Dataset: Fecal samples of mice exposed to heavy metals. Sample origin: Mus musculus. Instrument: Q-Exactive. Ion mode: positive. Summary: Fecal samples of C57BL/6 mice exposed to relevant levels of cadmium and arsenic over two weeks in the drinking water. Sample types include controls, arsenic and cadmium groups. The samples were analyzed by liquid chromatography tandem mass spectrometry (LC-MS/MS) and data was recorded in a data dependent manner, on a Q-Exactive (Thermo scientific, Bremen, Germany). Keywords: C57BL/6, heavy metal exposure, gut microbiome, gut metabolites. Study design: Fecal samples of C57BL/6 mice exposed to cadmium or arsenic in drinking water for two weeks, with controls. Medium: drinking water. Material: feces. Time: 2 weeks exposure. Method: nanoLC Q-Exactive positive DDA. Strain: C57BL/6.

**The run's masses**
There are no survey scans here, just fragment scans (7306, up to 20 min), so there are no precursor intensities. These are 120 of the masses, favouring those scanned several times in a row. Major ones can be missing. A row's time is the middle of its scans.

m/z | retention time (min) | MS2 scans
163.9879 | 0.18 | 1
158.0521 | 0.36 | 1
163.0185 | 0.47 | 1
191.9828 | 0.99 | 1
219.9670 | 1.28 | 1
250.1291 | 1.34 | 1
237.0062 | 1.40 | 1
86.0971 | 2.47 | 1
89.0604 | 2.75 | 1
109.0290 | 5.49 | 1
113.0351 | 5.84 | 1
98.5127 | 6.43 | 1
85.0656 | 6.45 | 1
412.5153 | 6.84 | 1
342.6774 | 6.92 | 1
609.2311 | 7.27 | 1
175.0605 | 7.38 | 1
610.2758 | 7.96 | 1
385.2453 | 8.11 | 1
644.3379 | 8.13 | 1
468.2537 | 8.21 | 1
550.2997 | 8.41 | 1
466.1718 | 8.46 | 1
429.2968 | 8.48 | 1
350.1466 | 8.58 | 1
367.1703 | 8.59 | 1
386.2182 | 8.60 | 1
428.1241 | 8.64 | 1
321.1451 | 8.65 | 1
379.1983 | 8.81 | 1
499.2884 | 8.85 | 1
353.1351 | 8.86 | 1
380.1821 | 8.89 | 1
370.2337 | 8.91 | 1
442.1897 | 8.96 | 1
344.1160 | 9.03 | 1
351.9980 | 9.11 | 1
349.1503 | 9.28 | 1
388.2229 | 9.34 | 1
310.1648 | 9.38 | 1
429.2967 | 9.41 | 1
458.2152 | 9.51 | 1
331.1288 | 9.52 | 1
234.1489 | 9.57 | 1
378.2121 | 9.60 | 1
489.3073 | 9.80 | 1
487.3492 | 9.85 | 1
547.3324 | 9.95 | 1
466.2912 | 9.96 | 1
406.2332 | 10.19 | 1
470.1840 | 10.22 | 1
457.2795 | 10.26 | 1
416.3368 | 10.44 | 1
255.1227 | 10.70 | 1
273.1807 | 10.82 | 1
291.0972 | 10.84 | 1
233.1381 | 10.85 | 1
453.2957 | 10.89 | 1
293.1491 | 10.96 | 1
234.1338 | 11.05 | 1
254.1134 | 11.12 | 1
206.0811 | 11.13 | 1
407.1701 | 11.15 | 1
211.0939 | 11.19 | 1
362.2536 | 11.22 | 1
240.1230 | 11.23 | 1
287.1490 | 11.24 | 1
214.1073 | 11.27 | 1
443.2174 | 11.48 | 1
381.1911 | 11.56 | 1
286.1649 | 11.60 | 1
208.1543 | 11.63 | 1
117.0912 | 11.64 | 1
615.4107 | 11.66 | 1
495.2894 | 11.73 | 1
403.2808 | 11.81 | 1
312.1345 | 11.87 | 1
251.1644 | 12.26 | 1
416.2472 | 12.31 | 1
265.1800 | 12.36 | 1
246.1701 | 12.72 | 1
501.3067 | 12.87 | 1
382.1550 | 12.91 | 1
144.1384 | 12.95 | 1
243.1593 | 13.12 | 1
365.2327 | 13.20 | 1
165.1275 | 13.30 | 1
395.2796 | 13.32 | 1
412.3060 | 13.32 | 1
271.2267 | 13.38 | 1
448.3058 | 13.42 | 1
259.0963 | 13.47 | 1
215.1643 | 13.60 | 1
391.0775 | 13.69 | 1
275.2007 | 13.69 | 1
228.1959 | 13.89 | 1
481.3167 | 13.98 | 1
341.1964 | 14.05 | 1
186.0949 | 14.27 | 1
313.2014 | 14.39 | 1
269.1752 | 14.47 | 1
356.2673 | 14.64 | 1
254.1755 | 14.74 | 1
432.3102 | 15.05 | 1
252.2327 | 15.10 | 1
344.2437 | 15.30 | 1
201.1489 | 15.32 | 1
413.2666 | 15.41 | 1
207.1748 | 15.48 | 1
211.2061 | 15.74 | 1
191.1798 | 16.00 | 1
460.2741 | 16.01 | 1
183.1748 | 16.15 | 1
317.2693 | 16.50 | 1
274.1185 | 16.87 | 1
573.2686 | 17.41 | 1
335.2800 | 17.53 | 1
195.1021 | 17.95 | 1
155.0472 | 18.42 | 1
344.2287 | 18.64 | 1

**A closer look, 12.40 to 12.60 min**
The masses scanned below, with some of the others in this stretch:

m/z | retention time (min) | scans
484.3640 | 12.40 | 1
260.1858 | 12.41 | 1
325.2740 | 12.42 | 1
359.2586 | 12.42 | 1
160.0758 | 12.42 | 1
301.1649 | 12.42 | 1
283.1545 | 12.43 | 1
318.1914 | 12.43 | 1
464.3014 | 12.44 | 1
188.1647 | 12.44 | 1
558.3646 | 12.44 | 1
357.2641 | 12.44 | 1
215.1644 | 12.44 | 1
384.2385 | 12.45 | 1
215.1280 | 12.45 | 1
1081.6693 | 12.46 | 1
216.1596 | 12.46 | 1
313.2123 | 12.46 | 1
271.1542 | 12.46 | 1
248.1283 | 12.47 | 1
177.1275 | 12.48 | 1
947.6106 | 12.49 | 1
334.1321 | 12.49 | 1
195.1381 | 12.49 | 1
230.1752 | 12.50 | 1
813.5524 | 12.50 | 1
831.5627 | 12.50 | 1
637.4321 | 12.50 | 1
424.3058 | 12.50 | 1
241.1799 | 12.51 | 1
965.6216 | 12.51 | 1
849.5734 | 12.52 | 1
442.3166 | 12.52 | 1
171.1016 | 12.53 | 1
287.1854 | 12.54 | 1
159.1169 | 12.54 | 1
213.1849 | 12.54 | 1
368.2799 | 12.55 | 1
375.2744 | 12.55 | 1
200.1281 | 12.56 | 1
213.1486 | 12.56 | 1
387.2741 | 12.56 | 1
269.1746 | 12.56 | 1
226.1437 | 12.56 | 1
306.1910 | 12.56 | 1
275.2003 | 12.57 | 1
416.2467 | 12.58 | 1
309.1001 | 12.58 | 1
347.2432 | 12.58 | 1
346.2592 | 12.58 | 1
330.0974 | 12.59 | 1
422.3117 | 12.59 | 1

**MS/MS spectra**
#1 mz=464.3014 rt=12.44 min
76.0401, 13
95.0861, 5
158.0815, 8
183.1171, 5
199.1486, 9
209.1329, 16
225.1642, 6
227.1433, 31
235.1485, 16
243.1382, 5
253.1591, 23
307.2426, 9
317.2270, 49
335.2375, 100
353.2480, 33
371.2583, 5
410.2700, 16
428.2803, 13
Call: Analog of glycocholic acid (CC(CCC(=O)NCC(=O)O)C1CCC2C3C(O)CC4CC(O)CCC4(C)C3CC(O)C12C); mass difference -2.0157, -H2. Likely C26H41NO6, observed as [M+H]+. The link is tentative.
Annotated peaks:
  76.0401 C2H6NO2+
  158.0815 C7H12NO3+
  183.1171 C14H15+
  199.1486 C15H19+
  209.1329 C16H17+
  225.1642 C17H21+
  227.1433 C16H19O+
  235.1485 C18H19+
  253.1591 C18H21O+
  307.2426 C23H31+
  317.2270 C24H29+
  335.2375 C24H31O+
  353.2480 C24H33O2+
  410.2700 C26H36NO3+ (loss of 3 H2O)
  428.2803 C26H38NO4+ (loss of 2 H2O)

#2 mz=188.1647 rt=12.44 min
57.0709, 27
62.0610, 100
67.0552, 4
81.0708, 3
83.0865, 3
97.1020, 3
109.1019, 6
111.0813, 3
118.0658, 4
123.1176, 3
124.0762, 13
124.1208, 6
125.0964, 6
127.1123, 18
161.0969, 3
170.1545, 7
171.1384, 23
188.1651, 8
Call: Likely formula C10H21NO2 ([M+H]+, ion C10H22NO2+). Estimated probability 0.99.
Annotated peaks:
  57.0709 C4H9+
  62.0610 C2H8NO+
  109.1019 C8H13+
  125.0964 C8H13O+
  127.1123 C8H15O+ (loss of C2H7NO)
  170.1545 C10H20NO+ (loss of H2O)
  171.1384 C10H19O2+ (loss of NH3)
  188.1651 precursor
Structure candidates for C10H21NO2 [M+H]+, most likely first:
  NAE 8:0, CCCCCCCC(=O)NCCO: 0.49
  other: 0.51

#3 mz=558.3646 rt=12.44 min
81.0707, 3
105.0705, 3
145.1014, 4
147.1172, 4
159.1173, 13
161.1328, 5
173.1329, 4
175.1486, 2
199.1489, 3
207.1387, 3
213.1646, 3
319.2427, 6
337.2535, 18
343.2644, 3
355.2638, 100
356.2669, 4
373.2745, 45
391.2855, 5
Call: Likely formula C29H48O9 ([M+NH4]+, ion C29H52NO9+). Much of the strong signal is not assigned to this ion.

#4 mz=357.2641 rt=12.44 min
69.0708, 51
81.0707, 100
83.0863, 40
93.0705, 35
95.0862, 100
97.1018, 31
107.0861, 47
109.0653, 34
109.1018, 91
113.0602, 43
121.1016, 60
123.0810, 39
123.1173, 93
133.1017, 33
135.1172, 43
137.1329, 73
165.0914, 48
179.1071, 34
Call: Likely formula C20H36O5 ([M+H]+, ion C20H37O5+). Estimated probability 0.86.
Annotated peaks:
  69.0708 C5H9+
  81.0707 C6H9+
  83.0863 C6H11+
  93.0705 C7H9+
  95.0862 C7H11+
  97.1018 C7H13+
  107.0861 C8H11+
  109.0653 C7H9O+
  109.1018 C8H13+
  113.0602 C6H9O2+
  121.1016 C9H13+
  123.0810 C8H11O+
  123.1173 C9H15+
  133.1017 C10H13+
  135.1172 C10H15+
  137.1329 C10H17+
  165.0914 C10H13O2+
  179.1071 C11H15O2+

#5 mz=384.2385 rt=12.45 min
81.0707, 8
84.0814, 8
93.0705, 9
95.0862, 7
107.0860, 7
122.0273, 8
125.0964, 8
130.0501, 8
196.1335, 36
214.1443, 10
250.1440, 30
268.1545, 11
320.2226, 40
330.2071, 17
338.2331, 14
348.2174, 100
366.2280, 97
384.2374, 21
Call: Composition C20H34NO6+; not identified further. Estimated probability 1.00.
Annotated peaks:
  81.0707 C6H9+
  84.0814 C5H10N+
  93.0705 C7H9+
  95.0862 C7H11+
  107.0860 C8H11+
  125.0964 C8H13O+
  130.0501 C5H8NO3+
  196.1335 C11H18NO2+
  214.1443 C11H20NO3+
  250.1440 C14H20NO3+
  268.1545 C14H22NO4+
  320.2226 C19H30NO3+ (loss of CH2O2 + H2O)
  330.2071 C20H28NO3+ (loss of 3 H2O)
  338.2331 C19H32NO4+ (loss of CH2O2)
  348.2174 C20H30NO4+ (loss of 2 H2O)
  366.2280 C20H32NO5+ (loss of H2O)
  384.2374 precursor

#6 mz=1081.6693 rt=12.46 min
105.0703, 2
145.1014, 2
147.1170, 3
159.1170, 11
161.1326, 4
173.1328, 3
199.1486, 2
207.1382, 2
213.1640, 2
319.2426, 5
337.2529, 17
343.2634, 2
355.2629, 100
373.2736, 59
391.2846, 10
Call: Elutes with scan 3, and together they fit one molecule, C29H48O9, as [M+NH4]+ there and [2M+H]+ here. So this ion is probably C58H97O18+.
Annotated peaks:
  159.1170 C12H15+
  319.2426 C24H31+
  337.2529 C24H33O+
  355.2629 C24H35O2+
  373.2736 C24H37O3+
  391.2846 C24H39O4+

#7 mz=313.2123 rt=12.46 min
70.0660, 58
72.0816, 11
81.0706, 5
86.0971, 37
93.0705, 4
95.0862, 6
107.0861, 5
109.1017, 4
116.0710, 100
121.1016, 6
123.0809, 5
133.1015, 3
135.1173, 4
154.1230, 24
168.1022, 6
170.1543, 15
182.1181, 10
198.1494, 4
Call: Likely formula C16H28N2O4 ([M+H]+, ion C16H29N2O4+). Estimated probability 0.99.
Annotated peaks:
  70.0660 C4H8N+
  72.0816 C4H10N+
  81.0706 C6H9+
  86.0971 C5H12N+
  95.0862 C7H11+
  107.0861 C8H11+
  116.0710 C5H10NO2+
  121.1016 C9H13+
  123.0809 C8H11O+
  135.1173 C10H15+
  154.1230 C9H16NO+
  168.1022 C9H14NO2+
  170.1543 C10H20NO+
  182.1181 C10H16NO2+
  198.1494 C11H20NO2+

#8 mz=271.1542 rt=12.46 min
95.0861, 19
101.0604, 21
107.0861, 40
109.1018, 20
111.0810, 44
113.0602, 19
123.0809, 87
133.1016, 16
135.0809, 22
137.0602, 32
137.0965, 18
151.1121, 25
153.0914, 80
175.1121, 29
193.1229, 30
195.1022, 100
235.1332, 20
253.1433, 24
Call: Composition C14H23O5+; not identified further. Estimated probability 0.93.
Annotated peaks:
  95.0861 C7H11+
  101.0604 C5H9O2+
  107.0861 C8H11+
  109.1018 C8H13+
  111.0810 C7H11O+
  113.0602 C6H9O2+
  123.0809 C8H11O+
  133.1016 C10H13+
  135.0809 C9H11O+
  137.0602 C8H9O2+
  137.0965 C9H13O+
  151.1121 C10H15O+
  153.0914 C9H13O2+
  175.1121 C12H15O+
  193.1229 C12H17O2+ (loss of C2H6O3)
  195.1022 C11H15O3+ (loss of C3H8O2)
  235.1332 C14H19O3+ (loss of 2 H2O)
  253.1433 C14H21O4+ (loss of H2O)

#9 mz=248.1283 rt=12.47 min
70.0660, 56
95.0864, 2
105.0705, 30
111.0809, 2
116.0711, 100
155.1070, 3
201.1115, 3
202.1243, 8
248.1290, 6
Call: Level 2: C14H17NO3 | [M+H]+ | O=C(O)C1CCCN1C(=O)CCc1ccccc1.
Annotated peaks:
  70.0660 C4H8N+ pyrrolinium (proline/pyrrolidine immonium)
  105.0705 C8H9+
  116.0711 C5H10NO2+
  202.1243 C13H16NO+ (loss of CH2O2)
  248.1290 precursor

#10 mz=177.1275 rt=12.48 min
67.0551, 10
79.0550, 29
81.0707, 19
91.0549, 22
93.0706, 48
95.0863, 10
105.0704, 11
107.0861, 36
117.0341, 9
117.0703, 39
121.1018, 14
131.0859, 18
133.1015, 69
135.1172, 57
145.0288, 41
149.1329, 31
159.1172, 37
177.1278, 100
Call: Composition C12H17O+; not identified further. Estimated probability 1.00.
Annotated peaks:
  67.0551 C5H7+
  79.0550 C6H7+ (loss of C6H10O)
  81.0707 C6H9+ (loss of C6H8O)
  91.0549 C7H7+ (loss of C5H10O)
  93.0706 C7H9+ (loss of C5H8O)
  95.0863 C7H11+ (loss of C5H6O)
  105.0704 C8H9+ (loss of C4H8O)
  107.0861 C8H11+ (loss of C4H6O)
  117.0703 C9H9+ (loss of C3H8O)
  121.1018 C9H13+ (loss of C3H4O)
  131.0859 C10H11+ (loss of C2H6O)
  133.1015 C10H13+ (loss of C2H4O)
  135.1172 C10H15+ (loss of C2H2O)
  149.1329 C11H17+ (loss of CO)
  159.1172 C12H15+ (loss of H2O)
  177.1278 precursor

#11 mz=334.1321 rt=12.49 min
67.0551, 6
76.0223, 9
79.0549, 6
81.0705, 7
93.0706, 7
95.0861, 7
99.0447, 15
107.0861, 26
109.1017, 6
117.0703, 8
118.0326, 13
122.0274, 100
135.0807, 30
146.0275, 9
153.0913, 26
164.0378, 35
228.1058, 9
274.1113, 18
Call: Likely formula C14H23NO6S ([M+H]+, ion C14H24NO6S+). Estimated probability 0.95.
Annotated peaks:
  67.0551 C5H7+
  76.0223 C2H6NS+
  79.0549 C6H7+
  81.0705 C6H9+
  93.0706 C7H9+
  95.0861 C7H11+
  99.0447 C5H7O2+
  107.0861 C8H11+
  109.1017 C8H13+
  117.0703 C9H9+
  118.0326 C4H8NOS+
  122.0274 C3H8NO2S+
  135.0807 C9H11O+
  146.0275 C5H8NO2S+
  153.0913 C9H13O2+
  164.0378 C5H10NO3S+
  228.1058 C11H18NO2S+
  274.1113 C12H20NO4S+ (loss of C2H4O2)
Structure candidates for C14H23NO6S [M+H]+, most likely first:
  CC(=O)NC(CSC1CC(=O)OC1CCCCCO)C(=O)O: 0.08
  CCCCC(O)C1OC(=O)CC1SCC(NC(C)=O)C(=O)O (in silico): 0.03
  other: 0.89

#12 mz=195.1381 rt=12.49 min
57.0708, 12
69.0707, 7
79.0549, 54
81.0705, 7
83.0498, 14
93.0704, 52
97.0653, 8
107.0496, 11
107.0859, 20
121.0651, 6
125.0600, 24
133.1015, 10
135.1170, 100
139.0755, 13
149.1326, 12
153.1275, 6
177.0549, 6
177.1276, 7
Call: Composition C12H19O2+; not identified further. Estimated probability 1.00.
Annotated peaks:
  57.0708 C4H9+
  69.0707 C5H9+
  79.0549 C6H7+
  81.0705 C6H9+
  83.0498 C5H7O+
  93.0704 C7H9+
  97.0653 C6H9O+ (loss of C6H10O)
  107.0496 C7H7O+ (loss of C5H12O)
  107.0859 C8H11+ (loss of C4H8O2)
  121.0651 C8H9O+ (loss of C4H10O)
  125.0600 C7H9O2+ (loss of C5H10)
  133.1015 C10H13+ (loss of C2H6O2)
  135.1170 C10H15+ (loss of C2H4O2)
  139.0755 C8H11O2+ (loss of C4H8)
  149.1326 C11H17+ (loss of CH2O2)
  153.1275 C10H17O+ (loss of C2H2O)
  177.1276 C12H17O+ (loss of H2O)

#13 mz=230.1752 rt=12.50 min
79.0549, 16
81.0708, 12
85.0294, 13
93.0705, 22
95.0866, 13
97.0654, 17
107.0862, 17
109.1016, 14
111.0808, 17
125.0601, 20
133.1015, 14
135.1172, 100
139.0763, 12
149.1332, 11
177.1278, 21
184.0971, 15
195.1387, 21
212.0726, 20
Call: Likely formula C12H20O3 ([M+NH4]+, ion C12H24NO3+). Estimated probability 0.97.
Annotated peaks:
  79.0549 C6H7+
  81.0708 C6H9+
  85.0294 C4H5O2+
  93.0705 C7H9+
  95.0866 C7H11+
  97.0654 C6H9O+
  107.0862 C8H11+
  109.1016 C8H13+
  111.0808 C7H11O+
  125.0601 C7H9O2+
  133.1015 C10H13+
  135.1172 C10H15+
  149.1332 C11H17+
  177.1278 C12H17O+ (loss of 2 H2O + NH3)
  195.1387 C12H19O2+ (loss of H2O + NH3)
Structure candidates for C12H20O3 [M+NH4]+, most likely first:
  Dihydrojasmonic Acid, CCCCCC1C(=O)CCC1CC(=O)O: 0.32
  other: 0.68

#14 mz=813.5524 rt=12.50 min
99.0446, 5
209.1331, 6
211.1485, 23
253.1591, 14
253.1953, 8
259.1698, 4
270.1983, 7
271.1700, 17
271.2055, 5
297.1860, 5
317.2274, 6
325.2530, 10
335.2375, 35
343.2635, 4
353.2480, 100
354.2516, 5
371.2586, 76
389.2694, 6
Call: Composition C48H77O10+; not identified further. Estimated probability 1.00.
Annotated peaks:
  99.0446 C5H7O2+
  209.1331 C16H17+
  211.1485 C16H19+
  253.1591 C18H21O+
  253.1953 C19H25+
  259.1698 C17H23O2+
  271.1700 C18H23O2+
  271.2055 C19H27O+
  297.1860 C20H25O2+
  317.2274 C24H29+
  325.2530 C23H33O+
  335.2375 C24H31O+
  343.2635 C23H35O2+
  353.2480 C24H33O2+
  371.2586 C24H35O3+
  389.2694 C24H37O4+

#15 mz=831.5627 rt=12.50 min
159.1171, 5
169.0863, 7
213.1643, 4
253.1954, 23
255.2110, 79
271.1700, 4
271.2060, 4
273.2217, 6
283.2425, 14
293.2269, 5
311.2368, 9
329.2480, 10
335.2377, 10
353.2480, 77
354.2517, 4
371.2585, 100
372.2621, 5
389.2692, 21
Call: Ion formula probably C48H79O11+. Another ion of the same compound would help confirm this. Estimated probability 0.90.
Annotated peaks:
  159.1171 C12H15+
  169.0863 C9H13O3+
  213.1643 C16H21+
  253.1954 C19H25+
  255.2110 C19H27+
  273.2217 C19H29O+
  283.2425 C21H31+
  293.2269 C22H29+
  311.2368 C22H31O+
  329.2480 C22H33O2+
  335.2377 C24H31O+
  353.2480 C24H33O2+
  371.2585 C24H35O3+
  389.2692 C24H37O4+

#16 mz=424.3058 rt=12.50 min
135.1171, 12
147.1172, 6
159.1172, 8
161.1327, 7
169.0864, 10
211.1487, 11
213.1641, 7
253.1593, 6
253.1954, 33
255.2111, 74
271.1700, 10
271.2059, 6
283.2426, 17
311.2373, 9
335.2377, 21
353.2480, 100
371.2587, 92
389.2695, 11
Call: Composition C24H42NO5+; not identified further. Estimated probability 0.97.
Annotated peaks:
  135.1171 C10H15+
  147.1172 C11H15+
  159.1172 C12H15+
  161.1327 C12H17+
  169.0864 C9H13O3+
  211.1487 C16H19+
  213.1641 C16H21+
  283.2426 C21H31+
  311.2373 C22H31O+
  335.2377 C24H31O+
  353.2480 C24H33O2+
  371.2587 C24H35O3+ (loss of 2 H2O + NH3)
  389.2695 C24H37O4+ (loss of H2O + NH3)

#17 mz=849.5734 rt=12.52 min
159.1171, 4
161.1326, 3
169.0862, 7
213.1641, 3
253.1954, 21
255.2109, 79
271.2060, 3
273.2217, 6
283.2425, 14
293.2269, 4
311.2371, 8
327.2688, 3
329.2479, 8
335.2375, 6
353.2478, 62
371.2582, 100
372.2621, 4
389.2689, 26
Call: Composition C48H81O12+; not identified further. Estimated probability 0.99.
Annotated peaks:
  169.0862 C9H13O3+
  253.1954 C19H25+
  255.2109 C19H27+
  273.2217 C19H29O+
  283.2425 C21H31+
  293.2269 C22H29+
  311.2371 C22H31O+
  329.2479 C22H33O2+
  335.2375 C24H31O+
  353.2478 C24H33O2+
  371.2582 C24H35O3+
  389.2689 C24H37O4+

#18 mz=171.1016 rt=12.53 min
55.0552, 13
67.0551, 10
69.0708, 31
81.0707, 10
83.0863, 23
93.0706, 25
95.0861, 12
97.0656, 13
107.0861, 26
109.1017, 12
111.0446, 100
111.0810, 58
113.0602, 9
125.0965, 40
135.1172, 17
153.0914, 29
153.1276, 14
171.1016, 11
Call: Composition C9H15O3+; not identified further. Estimated probability 1.00.
Annotated peaks:
  55.0552 C4H7+
  67.0551 C5H7+
  69.0708 C5H9+
  81.0707 C6H9+ (loss of C3H6O3)
  83.0863 C6H11+ (loss of C3H4O3)
  93.0706 C7H9+ (loss of C2H6O3)
  95.0861 C7H11+ (loss of C2H4O3)
  97.0656 C6H9O+ (loss of C3H6O2)
  107.0861 C8H11+ (loss of CH2O2 + H2O)
  109.1017 C8H13+ (loss of CH2O3)
  111.0446 C6H7O2+ (loss of C3H8O)
  111.0810 C7H11O+ (loss of C2H4O2)
  113.0602 C6H9O2+ (loss of C3H6O)
  125.0965 C8H13O+ (loss of CH2O2)
  153.0914 C9H13O2+ (loss of H2O)
  171.1016 precursor

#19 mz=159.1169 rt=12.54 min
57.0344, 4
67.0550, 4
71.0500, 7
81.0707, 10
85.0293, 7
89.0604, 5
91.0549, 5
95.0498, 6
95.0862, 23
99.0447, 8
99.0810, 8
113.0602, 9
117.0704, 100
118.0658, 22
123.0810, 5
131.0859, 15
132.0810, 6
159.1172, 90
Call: Composition C12H15+; not identified further. Estimated probability 0.97.
Annotated peaks:
  67.0550 C5H7+ (loss of C7H8)
  81.0707 C6H9+ (loss of C6H6)
  91.0549 C7H7+ (loss of C5H8)
  95.0862 C7H11+ (loss of C5H4)
  117.0704 C9H9+ (loss of C3H6)
  131.0859 C10H11+ (loss of C2H4)
  159.1172 precursor

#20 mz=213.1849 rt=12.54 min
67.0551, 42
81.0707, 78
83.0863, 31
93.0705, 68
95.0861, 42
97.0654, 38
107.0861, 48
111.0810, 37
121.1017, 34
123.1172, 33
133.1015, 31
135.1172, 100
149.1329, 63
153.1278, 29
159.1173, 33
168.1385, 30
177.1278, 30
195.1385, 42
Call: Likely formula C13H24O2 ([M+H]+, ion C13H25O2+). Estimated probability 0.95.
Annotated peaks:
  67.0551 C5H7+
  81.0707 C6H9+
  83.0863 C6H11+
  93.0705 C7H9+
  95.0861 C7H11+
  97.0654 C6H9O+
  107.0861 C8H11+
  111.0810 C7H11O+
  123.1172 C9H15+ (loss of C4H10O2)
  133.1015 C10H13+
  135.1172 C10H15+
  149.1329 C11H17+
  153.1278 C10H17O+ (loss of C3H8O)

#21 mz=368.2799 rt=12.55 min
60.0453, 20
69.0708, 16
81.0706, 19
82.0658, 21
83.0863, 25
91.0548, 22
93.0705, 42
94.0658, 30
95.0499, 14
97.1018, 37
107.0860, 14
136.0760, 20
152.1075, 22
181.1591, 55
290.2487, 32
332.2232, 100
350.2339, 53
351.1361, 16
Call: Composition C21H38NO4+; not identified further. Estimated probability 1.00.
Annotated peaks:
  60.0453 C2H6NO+
  69.0708 C5H9+
  81.0706 C6H9+
  82.0658 C5H8N+
  83.0863 C6H11+
  91.0548 C7H7+
  93.0705 C7H9+
  94.0658 C6H8N+
  95.0499 C6H7O+
  97.1018 C7H13+
  107.0860 C8H11+
  136.0760 C8H10NO+
  152.1075 C9H14NO+
  181.1591 C12H21O+
  290.2487 C19H32NO+ (loss of C2H6O3)

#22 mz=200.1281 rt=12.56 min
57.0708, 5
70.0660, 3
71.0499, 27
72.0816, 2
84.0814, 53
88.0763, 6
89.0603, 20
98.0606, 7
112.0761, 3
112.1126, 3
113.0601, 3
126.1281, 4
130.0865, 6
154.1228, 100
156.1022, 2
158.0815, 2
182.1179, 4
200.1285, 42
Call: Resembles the [M+H]+ spectrum of Lys-C4:0 (CCCC(=O)NC(CCCCN)C(=O)O, m/z 217.1547); the precursor differs by -H3N. That gives C10H18NO3+. The scaffold is a hypothesis.
Annotated peaks:
  70.0660 C4H8N+
  71.0499 C4H7O+
  72.0816 C4H10N+
  84.0814 C5H10N+
  88.0763 C4H10NO+
  98.0606 C5H8NO+
  112.0761 C6H10NO+ (loss of C4H8O2)
  113.0601 C6H9O2+ (loss of C4H9NO)
  130.0865 C6H12NO2+ (loss of C4H6O)
  154.1228 C9H16NO+ (loss of CH2O2)
  158.0815 C7H12NO3+ (loss of C3H6)
  182.1179 C10H16NO2+ (loss of H2O)
  200.1285 precursor

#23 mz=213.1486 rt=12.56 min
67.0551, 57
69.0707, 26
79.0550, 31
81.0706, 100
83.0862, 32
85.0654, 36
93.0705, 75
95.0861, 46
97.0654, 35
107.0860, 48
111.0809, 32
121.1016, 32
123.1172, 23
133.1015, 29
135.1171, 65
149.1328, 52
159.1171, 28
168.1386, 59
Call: Level 4: C12H21O3+.
Annotated peaks:
  67.0551 C5H7+
  69.0707 C5H9+
  79.0550 C6H7+
  81.0706 C6H9+
  83.0862 C6H11+
  85.0654 C5H9O+
  93.0705 C7H9+
  95.0861 C7H11+
  97.0654 C6H9O+
  107.0860 C8H11+
  111.0809 C7H11O+
  121.1016 C9H13+ (loss of C3H8O3)
  123.1172 C9H15+ (loss of C3H6O3)
  133.1015 C10H13+
  135.1171 C10H15+ (loss of C2H6O3)
  149.1328 C11H17+ (loss of CH2O2 + H2O)
  159.1171 C12H15+ (loss of 3 H2O)

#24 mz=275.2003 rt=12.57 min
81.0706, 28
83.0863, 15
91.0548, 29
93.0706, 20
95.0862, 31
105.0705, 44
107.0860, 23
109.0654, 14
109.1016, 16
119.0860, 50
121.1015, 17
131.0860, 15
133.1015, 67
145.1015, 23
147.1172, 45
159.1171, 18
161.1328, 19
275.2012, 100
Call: Composition C18H27O2+; not identified further. Estimated probability 1.00. Likely class: Fatty Acyls.
Annotated peaks:
  81.0706 C6H9+
  83.0863 C6H11+
  91.0548 C7H7+
  93.0706 C7H9+
  95.0862 C7H11+
  105.0705 C8H9+
  107.0860 C8H11+
  109.0654 C7H9O+
  109.1016 C8H13+
  119.0860 C9H11+
  121.1015 C9H13+
  131.0860 C10H11+
  133.1015 C10H13+
  145.1015 C11H13+
  147.1172 C11H15+
  159.1171 C12H15+
  161.1328 C12H17+
  275.2012 precursor

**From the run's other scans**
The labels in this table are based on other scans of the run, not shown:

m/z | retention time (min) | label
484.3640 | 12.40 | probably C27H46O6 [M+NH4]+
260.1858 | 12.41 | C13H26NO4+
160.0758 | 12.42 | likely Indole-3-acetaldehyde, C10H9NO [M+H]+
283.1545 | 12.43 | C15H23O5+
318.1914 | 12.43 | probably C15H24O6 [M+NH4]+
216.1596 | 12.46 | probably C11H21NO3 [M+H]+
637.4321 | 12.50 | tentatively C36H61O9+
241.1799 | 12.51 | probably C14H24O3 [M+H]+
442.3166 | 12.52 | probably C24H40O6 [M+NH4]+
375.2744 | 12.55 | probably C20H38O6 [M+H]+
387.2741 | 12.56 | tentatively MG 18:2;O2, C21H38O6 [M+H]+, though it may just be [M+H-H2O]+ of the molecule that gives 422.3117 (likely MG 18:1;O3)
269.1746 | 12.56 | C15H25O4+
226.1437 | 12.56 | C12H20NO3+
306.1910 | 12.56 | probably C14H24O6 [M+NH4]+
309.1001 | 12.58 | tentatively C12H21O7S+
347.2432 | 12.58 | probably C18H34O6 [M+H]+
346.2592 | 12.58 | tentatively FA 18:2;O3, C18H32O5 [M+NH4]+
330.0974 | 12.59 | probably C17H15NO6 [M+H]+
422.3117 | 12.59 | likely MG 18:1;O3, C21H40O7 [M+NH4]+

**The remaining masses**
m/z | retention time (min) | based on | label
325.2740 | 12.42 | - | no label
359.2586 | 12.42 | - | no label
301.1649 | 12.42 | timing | probably [M+H]+ of the molecule that gives 318.1914 (C15H24O6)
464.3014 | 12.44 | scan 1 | probably C26H41NO6 [M+H]+
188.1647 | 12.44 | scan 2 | probably C10H21NO2 [M+H]+
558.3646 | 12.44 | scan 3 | probably C29H48O9 [M+NH4]+ (the spectrum may be mixed)
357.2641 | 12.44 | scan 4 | probably C20H36O5 [M+H]+
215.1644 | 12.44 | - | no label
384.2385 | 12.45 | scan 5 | C20H34NO6+
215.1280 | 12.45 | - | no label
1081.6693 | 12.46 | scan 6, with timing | probably [2M+H]+ of the molecule that gives 558.3646 (C29H48O9)
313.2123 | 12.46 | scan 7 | probably C16H28N2O4 [M+H]+
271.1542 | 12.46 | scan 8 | C14H23O5+
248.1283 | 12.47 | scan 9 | putatively O=C(O)C1CCCN1C(=O)CCc1ccccc1, C14H17NO3 [M+H]+
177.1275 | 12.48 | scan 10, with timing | probably [M+H-2H2O]+ of the molecule that gives 230.1752 (C12H20O3)
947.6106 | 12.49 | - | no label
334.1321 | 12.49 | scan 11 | probably C14H23NO6S [M+H]+
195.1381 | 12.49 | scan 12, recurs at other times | C12H19O2+ (perhaps background, or a peak's tail)
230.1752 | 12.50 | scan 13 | probably C12H20O3 [M+NH4]+
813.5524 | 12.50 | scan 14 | C48H77O10+
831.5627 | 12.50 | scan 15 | tentatively C48H79O11+
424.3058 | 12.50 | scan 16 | C24H42NO5+
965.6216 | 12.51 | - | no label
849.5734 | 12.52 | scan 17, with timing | probably [2M+H]+ of the molecule that gives 442.3166 (C24H40O6)
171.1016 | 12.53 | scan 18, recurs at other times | C9H15O3+ (perhaps background, or a peak's tail)
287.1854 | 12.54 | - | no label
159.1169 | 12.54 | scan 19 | C12H15+
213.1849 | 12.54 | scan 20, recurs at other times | probably C13H24O2 [M+H]+ (perhaps background, or a peak's tail)
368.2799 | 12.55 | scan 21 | C21H38NO4+
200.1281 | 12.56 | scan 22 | C10H18NO3+
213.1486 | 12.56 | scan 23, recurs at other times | C12H21O3+ (perhaps background, or a peak's tail)
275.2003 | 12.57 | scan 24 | C18H27O2+
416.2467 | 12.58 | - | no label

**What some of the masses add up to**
- At 12.43 min, 2 masses probably come from one molecule, C15H24O6: 318.1914 [M+NH4]+ and 301.1649 [M+H]+.
- At 12.44 min, 2 masses probably come from one molecule, C29H48O9: 558.3646 [M+NH4]+ and 1081.6693 [2M+H]+.
- At 12.50 min, 2 masses probably come from one molecule, C12H20O3: 230.1752 [M+NH4]+ and 177.1275 [M+H-2H2O]+.
- At 12.52 min, 2 masses probably come from one molecule, C24H40O6: 442.3166 [M+NH4]+ and 849.5734 [2M+H]+.